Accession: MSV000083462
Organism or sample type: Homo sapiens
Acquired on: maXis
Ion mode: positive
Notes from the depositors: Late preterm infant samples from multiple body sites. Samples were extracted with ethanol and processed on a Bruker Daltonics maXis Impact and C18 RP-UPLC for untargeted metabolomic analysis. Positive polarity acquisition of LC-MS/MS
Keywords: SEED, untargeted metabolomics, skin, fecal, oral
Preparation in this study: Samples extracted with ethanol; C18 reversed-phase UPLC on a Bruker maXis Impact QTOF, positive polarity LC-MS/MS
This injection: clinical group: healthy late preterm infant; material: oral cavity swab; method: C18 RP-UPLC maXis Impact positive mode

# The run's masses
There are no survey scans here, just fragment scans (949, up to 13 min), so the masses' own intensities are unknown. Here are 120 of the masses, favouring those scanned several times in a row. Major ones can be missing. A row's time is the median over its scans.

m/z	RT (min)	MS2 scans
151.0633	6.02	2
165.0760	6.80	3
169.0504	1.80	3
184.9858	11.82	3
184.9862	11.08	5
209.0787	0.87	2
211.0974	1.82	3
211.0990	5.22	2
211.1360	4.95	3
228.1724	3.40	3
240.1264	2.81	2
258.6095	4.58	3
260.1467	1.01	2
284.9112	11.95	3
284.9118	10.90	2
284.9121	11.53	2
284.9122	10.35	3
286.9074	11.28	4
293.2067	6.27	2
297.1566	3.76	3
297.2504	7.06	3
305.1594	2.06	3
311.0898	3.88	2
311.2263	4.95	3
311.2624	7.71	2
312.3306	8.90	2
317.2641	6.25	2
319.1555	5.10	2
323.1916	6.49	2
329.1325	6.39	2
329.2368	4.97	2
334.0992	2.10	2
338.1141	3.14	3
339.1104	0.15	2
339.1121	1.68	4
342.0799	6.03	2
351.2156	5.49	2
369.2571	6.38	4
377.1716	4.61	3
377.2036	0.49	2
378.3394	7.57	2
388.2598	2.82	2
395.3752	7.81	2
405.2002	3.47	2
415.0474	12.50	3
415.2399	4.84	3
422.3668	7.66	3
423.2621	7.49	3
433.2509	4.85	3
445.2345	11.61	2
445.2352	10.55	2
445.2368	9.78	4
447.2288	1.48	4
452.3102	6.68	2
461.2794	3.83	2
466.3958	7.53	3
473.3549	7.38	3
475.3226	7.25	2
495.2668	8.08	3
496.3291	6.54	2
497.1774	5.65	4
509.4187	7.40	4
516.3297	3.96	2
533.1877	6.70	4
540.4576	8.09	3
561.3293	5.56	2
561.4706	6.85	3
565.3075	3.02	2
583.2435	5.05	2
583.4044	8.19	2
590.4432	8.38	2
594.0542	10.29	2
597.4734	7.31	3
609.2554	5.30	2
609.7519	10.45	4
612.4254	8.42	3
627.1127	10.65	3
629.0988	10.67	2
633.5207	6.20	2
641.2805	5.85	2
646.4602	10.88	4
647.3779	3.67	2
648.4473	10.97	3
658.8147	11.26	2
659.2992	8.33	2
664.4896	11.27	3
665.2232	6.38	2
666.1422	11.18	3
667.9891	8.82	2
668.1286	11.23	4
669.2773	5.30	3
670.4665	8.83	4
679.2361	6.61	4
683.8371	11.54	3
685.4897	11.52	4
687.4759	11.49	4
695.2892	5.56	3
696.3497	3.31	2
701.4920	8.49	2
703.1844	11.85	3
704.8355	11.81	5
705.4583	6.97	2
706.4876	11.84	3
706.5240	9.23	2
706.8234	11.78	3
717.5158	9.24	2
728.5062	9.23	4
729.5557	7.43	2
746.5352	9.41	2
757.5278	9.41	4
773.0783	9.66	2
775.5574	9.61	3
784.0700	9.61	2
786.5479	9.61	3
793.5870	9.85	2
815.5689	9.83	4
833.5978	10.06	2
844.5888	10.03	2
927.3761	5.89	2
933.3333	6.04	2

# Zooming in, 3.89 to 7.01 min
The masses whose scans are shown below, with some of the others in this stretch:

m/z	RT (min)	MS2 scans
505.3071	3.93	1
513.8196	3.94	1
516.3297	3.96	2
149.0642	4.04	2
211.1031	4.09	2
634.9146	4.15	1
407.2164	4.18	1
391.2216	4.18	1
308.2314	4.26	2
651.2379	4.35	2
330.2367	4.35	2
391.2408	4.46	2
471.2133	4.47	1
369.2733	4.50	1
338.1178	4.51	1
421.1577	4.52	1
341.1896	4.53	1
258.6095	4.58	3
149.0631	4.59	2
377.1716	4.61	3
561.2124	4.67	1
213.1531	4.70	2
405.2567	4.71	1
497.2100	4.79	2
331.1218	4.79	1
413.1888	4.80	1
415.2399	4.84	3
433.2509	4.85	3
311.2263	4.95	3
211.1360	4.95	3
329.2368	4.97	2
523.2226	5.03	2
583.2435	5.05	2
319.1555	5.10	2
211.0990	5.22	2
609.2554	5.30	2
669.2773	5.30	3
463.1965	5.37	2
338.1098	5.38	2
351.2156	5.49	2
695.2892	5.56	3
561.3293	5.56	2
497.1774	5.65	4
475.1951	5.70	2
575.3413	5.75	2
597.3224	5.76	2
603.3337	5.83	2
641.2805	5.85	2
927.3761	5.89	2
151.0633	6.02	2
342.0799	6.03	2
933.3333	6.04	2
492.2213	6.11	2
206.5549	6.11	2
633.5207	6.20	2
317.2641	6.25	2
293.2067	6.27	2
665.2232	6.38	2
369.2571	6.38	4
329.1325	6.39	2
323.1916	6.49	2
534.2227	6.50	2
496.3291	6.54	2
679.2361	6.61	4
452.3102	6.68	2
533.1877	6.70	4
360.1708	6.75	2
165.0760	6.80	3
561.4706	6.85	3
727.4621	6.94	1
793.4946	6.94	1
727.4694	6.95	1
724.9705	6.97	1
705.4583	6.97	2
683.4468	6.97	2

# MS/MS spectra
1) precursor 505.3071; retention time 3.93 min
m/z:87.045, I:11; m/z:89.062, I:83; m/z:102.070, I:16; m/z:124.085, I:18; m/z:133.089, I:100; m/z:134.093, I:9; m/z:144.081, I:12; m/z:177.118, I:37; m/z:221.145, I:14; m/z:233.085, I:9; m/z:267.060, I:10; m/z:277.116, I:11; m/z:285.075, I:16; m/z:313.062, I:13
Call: Fragments with one fitting formula: 87.045 C4H7O2+. No formula scored well. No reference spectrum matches.

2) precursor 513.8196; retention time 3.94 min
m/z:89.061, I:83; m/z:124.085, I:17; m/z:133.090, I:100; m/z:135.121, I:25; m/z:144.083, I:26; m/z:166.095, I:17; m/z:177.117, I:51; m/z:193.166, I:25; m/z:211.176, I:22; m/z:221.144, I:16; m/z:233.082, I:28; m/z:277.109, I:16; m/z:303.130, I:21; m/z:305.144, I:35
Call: Fragments with one fitting formula: 89.061 C4H9O2+. Possible markers: 89.061 (polyethylene glycol unit). No formula scored well. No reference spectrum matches.

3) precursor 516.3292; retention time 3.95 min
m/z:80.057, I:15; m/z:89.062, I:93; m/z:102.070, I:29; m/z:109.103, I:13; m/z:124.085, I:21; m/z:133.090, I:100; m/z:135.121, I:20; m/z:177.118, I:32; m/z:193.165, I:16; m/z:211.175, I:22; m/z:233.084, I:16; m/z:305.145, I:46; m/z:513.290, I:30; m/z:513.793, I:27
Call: Fragments with one fitting formula: 109.103 C8H13+. No formula scored well. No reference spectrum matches.

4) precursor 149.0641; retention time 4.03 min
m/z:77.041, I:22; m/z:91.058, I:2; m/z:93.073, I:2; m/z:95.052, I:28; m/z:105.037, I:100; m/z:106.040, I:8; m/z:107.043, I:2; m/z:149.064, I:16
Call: Ranked ion formulas (unconfirmed): C6H13O2S+, score 0.22. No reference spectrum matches.

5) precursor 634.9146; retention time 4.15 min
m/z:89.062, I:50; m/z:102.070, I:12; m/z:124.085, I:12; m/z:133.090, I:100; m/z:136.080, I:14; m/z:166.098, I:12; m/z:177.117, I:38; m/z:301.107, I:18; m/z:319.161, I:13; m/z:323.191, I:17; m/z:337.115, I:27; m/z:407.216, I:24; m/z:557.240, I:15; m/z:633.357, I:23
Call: Fragments with one fitting formula: 89.062 C4H9O2+. Possible markers: 89.062 (polyethylene glycol unit). No formula scored well. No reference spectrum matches.

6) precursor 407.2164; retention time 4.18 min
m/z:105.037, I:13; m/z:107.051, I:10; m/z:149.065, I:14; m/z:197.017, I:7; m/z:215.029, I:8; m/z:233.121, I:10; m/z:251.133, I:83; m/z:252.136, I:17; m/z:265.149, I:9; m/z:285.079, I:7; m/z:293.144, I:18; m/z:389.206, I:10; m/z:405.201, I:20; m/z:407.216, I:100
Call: Neutral losses: H2O to 389.206. Ranked ion formulas (unconfirmed): C22H29F2N2O3+, score 0.78. If right, neutral C22H28F2N2O3, [M+H]+. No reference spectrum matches.

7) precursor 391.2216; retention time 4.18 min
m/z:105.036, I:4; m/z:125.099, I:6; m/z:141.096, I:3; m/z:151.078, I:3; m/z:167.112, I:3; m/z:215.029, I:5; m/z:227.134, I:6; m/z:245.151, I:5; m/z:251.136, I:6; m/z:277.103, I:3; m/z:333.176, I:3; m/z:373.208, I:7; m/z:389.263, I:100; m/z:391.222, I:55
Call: Tentative composition C19H32N2NaO5+. Another ion of the same compound would help confirm this. Some main peaks are unassigned, so the spectrum may be mixed.

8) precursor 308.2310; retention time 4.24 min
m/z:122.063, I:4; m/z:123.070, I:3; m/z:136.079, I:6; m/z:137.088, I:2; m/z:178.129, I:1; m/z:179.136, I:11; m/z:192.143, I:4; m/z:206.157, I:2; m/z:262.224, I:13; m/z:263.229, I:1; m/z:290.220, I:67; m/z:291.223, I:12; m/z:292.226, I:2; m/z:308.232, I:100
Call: Neutral losses: H2O to 290.220, CH2O2 to 262.224. Ranked ion formulas (unconfirmed): C17H30N3O2+, score 0.33. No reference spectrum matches.

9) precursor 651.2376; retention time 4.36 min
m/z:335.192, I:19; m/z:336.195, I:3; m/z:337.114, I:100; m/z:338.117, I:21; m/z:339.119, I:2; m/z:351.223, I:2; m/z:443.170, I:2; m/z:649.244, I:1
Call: Tentative composition C34H36N4NaO8+.

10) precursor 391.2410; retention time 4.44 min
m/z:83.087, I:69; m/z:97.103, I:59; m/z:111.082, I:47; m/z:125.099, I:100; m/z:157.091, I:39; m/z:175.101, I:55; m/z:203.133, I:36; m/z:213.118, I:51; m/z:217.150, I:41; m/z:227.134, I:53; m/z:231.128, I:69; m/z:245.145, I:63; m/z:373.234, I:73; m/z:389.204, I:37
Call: Neutral losses: H2O to 373.234. Fragments with one fitting formula: 97.103 C7H13+, 83.087 C6H11+. No formula scored well. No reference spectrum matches.

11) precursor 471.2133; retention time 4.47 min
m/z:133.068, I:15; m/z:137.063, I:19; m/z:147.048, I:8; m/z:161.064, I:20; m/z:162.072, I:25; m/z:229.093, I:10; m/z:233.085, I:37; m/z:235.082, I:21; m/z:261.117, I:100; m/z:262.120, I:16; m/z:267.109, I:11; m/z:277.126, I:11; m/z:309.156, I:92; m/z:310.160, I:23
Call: Tentative composition C23H32N2NaO7+. Another ion of the same compound would help confirm this.
Peak assignments: m/z 267.109 C14H16N2NaO2+; m/z 309.156 C17H22N2NaO2+ loss of C6H10O5

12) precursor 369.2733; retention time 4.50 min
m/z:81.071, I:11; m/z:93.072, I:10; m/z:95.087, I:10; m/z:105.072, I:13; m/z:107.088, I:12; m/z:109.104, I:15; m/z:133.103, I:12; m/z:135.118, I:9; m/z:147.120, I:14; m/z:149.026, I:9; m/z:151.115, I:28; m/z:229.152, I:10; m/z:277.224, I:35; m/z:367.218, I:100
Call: Fragments with one fitting formula: 135.118 C10H15+, 95.087 C7H11+, 81.071 C6H9+. No formula scored well. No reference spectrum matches.

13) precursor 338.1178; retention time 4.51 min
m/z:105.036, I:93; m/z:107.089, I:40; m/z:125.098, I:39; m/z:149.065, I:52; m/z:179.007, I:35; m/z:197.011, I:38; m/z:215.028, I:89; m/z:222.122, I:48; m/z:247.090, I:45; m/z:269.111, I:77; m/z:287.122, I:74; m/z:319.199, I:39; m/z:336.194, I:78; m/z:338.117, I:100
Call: Fragments with one fitting formula: 125.098 C8H13O+. No formula scored well. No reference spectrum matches.

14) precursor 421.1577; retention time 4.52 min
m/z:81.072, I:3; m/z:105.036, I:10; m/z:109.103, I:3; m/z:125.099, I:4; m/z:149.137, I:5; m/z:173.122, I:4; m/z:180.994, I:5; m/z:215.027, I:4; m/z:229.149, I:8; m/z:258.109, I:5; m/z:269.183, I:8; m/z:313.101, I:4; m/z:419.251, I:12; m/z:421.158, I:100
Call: Tentative composition C23H26NaO6+. Another ion of the same compound would help confirm this.

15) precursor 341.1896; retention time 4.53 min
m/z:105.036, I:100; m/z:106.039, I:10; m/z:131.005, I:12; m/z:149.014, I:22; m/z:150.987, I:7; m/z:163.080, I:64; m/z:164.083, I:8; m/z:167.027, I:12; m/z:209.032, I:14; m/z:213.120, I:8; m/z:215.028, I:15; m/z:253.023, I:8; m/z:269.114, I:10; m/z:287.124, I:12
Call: Ranked ion formulas (unconfirmed): C17H29N2O3S+, score 0.08. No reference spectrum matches.

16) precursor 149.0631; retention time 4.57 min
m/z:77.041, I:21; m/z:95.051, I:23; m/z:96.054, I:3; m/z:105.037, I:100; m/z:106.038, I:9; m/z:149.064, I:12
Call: Ranked ion formulas (unconfirmed): C6H13O2S+, score 0.53. If C6H13O2S+: assigned product ions: 105.037 C4H9OS+, 95.051 C6H7O+. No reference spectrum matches.

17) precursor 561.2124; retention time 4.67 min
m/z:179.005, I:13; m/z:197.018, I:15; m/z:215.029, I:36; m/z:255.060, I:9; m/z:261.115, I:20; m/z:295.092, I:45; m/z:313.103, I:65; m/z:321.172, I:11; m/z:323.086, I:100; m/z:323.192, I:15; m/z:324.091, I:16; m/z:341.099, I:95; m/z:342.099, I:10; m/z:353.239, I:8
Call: Ranked ion formulas (unconfirmed): C27H33N2O11+, score 0.13. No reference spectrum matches.

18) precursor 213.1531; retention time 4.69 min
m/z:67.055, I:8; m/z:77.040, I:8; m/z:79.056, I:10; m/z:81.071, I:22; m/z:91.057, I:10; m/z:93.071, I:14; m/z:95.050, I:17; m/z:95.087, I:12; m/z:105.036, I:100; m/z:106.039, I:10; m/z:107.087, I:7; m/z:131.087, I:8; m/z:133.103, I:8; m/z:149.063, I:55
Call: No formula scored well. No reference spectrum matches.

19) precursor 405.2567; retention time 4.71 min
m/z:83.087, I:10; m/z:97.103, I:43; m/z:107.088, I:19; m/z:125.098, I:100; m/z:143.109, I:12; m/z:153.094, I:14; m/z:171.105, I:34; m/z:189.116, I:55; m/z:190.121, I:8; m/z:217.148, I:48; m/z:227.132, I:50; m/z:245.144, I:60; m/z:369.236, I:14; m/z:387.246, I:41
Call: Neutral losses: H2O to 387.246, 2 H2O to 369.236. Fragments with one fitting formula: 107.088 C8H11+, 97.103 C7H13+, 83.087 C6H11+. No formula scored well. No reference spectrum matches.

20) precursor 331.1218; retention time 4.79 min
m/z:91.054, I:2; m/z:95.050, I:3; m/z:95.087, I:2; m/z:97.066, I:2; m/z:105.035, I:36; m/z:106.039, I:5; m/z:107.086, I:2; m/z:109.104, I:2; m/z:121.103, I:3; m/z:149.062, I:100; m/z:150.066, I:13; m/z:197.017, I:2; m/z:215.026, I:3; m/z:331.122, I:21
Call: Likely formula C18H18O6 ([M+H]+, ion C18H19O6+). Some main peaks are unassigned, so the spectrum may be mixed.

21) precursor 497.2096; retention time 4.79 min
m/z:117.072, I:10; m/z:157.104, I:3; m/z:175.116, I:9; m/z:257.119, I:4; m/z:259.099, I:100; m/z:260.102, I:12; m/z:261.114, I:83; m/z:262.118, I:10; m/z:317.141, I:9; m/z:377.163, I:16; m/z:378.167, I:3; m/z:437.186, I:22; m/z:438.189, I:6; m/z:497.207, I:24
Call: Neutral losses: C2H4O2 to 437.186. Ranked ion formulas (unconfirmed): C27H33N2O5S+, score 0.09. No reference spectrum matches.

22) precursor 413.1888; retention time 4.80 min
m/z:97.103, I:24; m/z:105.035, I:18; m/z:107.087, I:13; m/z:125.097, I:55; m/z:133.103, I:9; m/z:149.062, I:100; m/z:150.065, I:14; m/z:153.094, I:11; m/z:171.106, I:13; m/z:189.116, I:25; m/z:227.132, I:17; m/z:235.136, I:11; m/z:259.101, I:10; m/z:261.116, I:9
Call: Fragments with one fitting formula: 107.087 C8H11+, 97.103 C7H13+. No formula scored well. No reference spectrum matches.

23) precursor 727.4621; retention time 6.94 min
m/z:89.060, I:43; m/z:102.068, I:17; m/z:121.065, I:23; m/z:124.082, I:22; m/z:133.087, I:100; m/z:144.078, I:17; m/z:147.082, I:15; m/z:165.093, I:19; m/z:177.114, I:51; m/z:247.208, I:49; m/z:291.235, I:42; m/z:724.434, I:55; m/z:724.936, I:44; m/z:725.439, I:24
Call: Fragments with one fitting formula: 89.060 C4H9O2+. Possible markers: 89.060 (polyethylene glycol unit). No formula scored well. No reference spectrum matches.

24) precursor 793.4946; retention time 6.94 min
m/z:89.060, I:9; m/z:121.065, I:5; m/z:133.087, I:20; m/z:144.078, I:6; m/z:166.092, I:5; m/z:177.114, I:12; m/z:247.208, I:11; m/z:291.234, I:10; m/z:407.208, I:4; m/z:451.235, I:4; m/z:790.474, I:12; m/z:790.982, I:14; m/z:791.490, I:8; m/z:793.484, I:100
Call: Fragments with one fitting formula: 89.060 C4H9O2+. Possible markers: 89.060 (polyethylene glycol unit). No formula scored well. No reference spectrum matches.

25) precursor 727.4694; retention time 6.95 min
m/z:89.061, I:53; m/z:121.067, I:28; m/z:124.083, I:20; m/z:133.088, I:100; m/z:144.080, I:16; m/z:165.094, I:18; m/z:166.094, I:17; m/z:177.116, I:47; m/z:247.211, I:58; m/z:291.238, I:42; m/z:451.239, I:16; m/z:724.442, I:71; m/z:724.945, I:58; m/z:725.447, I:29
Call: Tentative composition C37H68NaO12+. Another ion of the same compound would help confirm this.

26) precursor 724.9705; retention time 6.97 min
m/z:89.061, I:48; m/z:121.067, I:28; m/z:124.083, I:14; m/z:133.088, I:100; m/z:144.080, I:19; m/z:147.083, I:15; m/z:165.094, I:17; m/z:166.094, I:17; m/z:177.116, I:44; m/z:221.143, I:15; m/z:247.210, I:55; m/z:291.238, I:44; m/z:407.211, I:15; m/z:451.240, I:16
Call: Fragments with one fitting formula: 89.061 C4H9O2+. Possible markers: 89.061 (polyethylene glycol unit). No formula scored well. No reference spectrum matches.

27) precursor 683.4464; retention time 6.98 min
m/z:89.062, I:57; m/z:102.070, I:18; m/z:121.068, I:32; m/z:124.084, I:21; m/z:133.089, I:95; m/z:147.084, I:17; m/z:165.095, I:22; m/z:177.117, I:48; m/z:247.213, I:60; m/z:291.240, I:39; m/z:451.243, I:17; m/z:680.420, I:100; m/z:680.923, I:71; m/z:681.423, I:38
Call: No formula scored well. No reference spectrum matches.

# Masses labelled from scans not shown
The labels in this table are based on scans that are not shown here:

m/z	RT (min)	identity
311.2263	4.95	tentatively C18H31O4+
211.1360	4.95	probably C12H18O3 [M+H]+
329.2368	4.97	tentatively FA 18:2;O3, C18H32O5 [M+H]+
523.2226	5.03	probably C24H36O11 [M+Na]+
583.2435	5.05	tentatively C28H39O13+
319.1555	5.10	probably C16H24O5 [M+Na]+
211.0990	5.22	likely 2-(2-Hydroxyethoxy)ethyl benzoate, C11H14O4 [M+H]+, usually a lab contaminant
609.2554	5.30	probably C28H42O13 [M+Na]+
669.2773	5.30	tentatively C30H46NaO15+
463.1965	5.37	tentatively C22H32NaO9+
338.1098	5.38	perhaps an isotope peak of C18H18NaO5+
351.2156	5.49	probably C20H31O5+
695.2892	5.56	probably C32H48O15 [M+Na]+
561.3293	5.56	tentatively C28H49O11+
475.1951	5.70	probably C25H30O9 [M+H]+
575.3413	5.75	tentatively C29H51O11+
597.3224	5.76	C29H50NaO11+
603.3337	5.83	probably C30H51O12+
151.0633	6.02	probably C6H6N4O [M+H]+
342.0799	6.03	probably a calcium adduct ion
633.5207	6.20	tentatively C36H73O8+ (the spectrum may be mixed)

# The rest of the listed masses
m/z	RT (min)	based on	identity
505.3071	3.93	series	probably an ethoxylated polymer, in a series 44.026 Da apart in neutral mass
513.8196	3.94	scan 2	no label
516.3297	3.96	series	probably an ethoxylated polymer, in a series 44.026 Da apart in neutral mass
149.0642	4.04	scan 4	no label
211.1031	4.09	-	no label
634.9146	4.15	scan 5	no label
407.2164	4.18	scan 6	no label
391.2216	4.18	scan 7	tentatively C19H32N2NaO5+ (the spectrum may be mixed)
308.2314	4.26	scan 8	no label
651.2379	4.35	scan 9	tentatively C34H36N4NaO8+
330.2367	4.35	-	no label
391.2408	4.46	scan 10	no label
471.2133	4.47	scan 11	tentatively C23H32N2NaO7+
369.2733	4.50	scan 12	no label
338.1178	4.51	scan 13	no label
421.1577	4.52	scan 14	tentatively C23H26NaO6+
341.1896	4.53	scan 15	no label
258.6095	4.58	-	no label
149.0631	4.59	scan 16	no label
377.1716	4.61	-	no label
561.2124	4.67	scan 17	no label
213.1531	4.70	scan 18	no label
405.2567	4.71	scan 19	no label
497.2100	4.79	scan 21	no label
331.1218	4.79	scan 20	probably C18H18O6 [M+H]+ (the spectrum may be mixed)
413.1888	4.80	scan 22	no label
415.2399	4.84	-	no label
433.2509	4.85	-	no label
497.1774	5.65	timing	probably [M+Na]+ of the molecule that gives 475.1951 (C25H30O9)
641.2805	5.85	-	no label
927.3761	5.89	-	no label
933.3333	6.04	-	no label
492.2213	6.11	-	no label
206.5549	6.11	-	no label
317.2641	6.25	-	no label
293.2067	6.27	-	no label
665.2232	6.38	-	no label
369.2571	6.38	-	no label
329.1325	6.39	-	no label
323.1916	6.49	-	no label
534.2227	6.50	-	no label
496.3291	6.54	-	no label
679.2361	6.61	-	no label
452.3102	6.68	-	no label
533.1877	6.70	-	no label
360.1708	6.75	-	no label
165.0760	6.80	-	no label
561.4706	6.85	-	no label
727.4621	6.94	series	probably an ethoxylated polymer, in a series 44.026 Da apart in neutral mass
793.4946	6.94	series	probably an ethoxylated polymer, in a series 44.026 Da apart in neutral mass
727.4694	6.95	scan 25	tentatively C37H68NaO12+, in a PEG-type series, so probably a contaminant
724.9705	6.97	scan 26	no label
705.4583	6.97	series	probably an ethoxylated polymer, in a series 44.026 Da apart in neutral mass
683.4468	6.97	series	probably an ethoxylated polymer, in a series 44.026 Da apart in neutral mass

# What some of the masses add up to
- At 5.70 min, 2 masses probably come from one molecule, C25H30O9: 475.1951 [M+H]+ and 497.1774 [M+Na]+.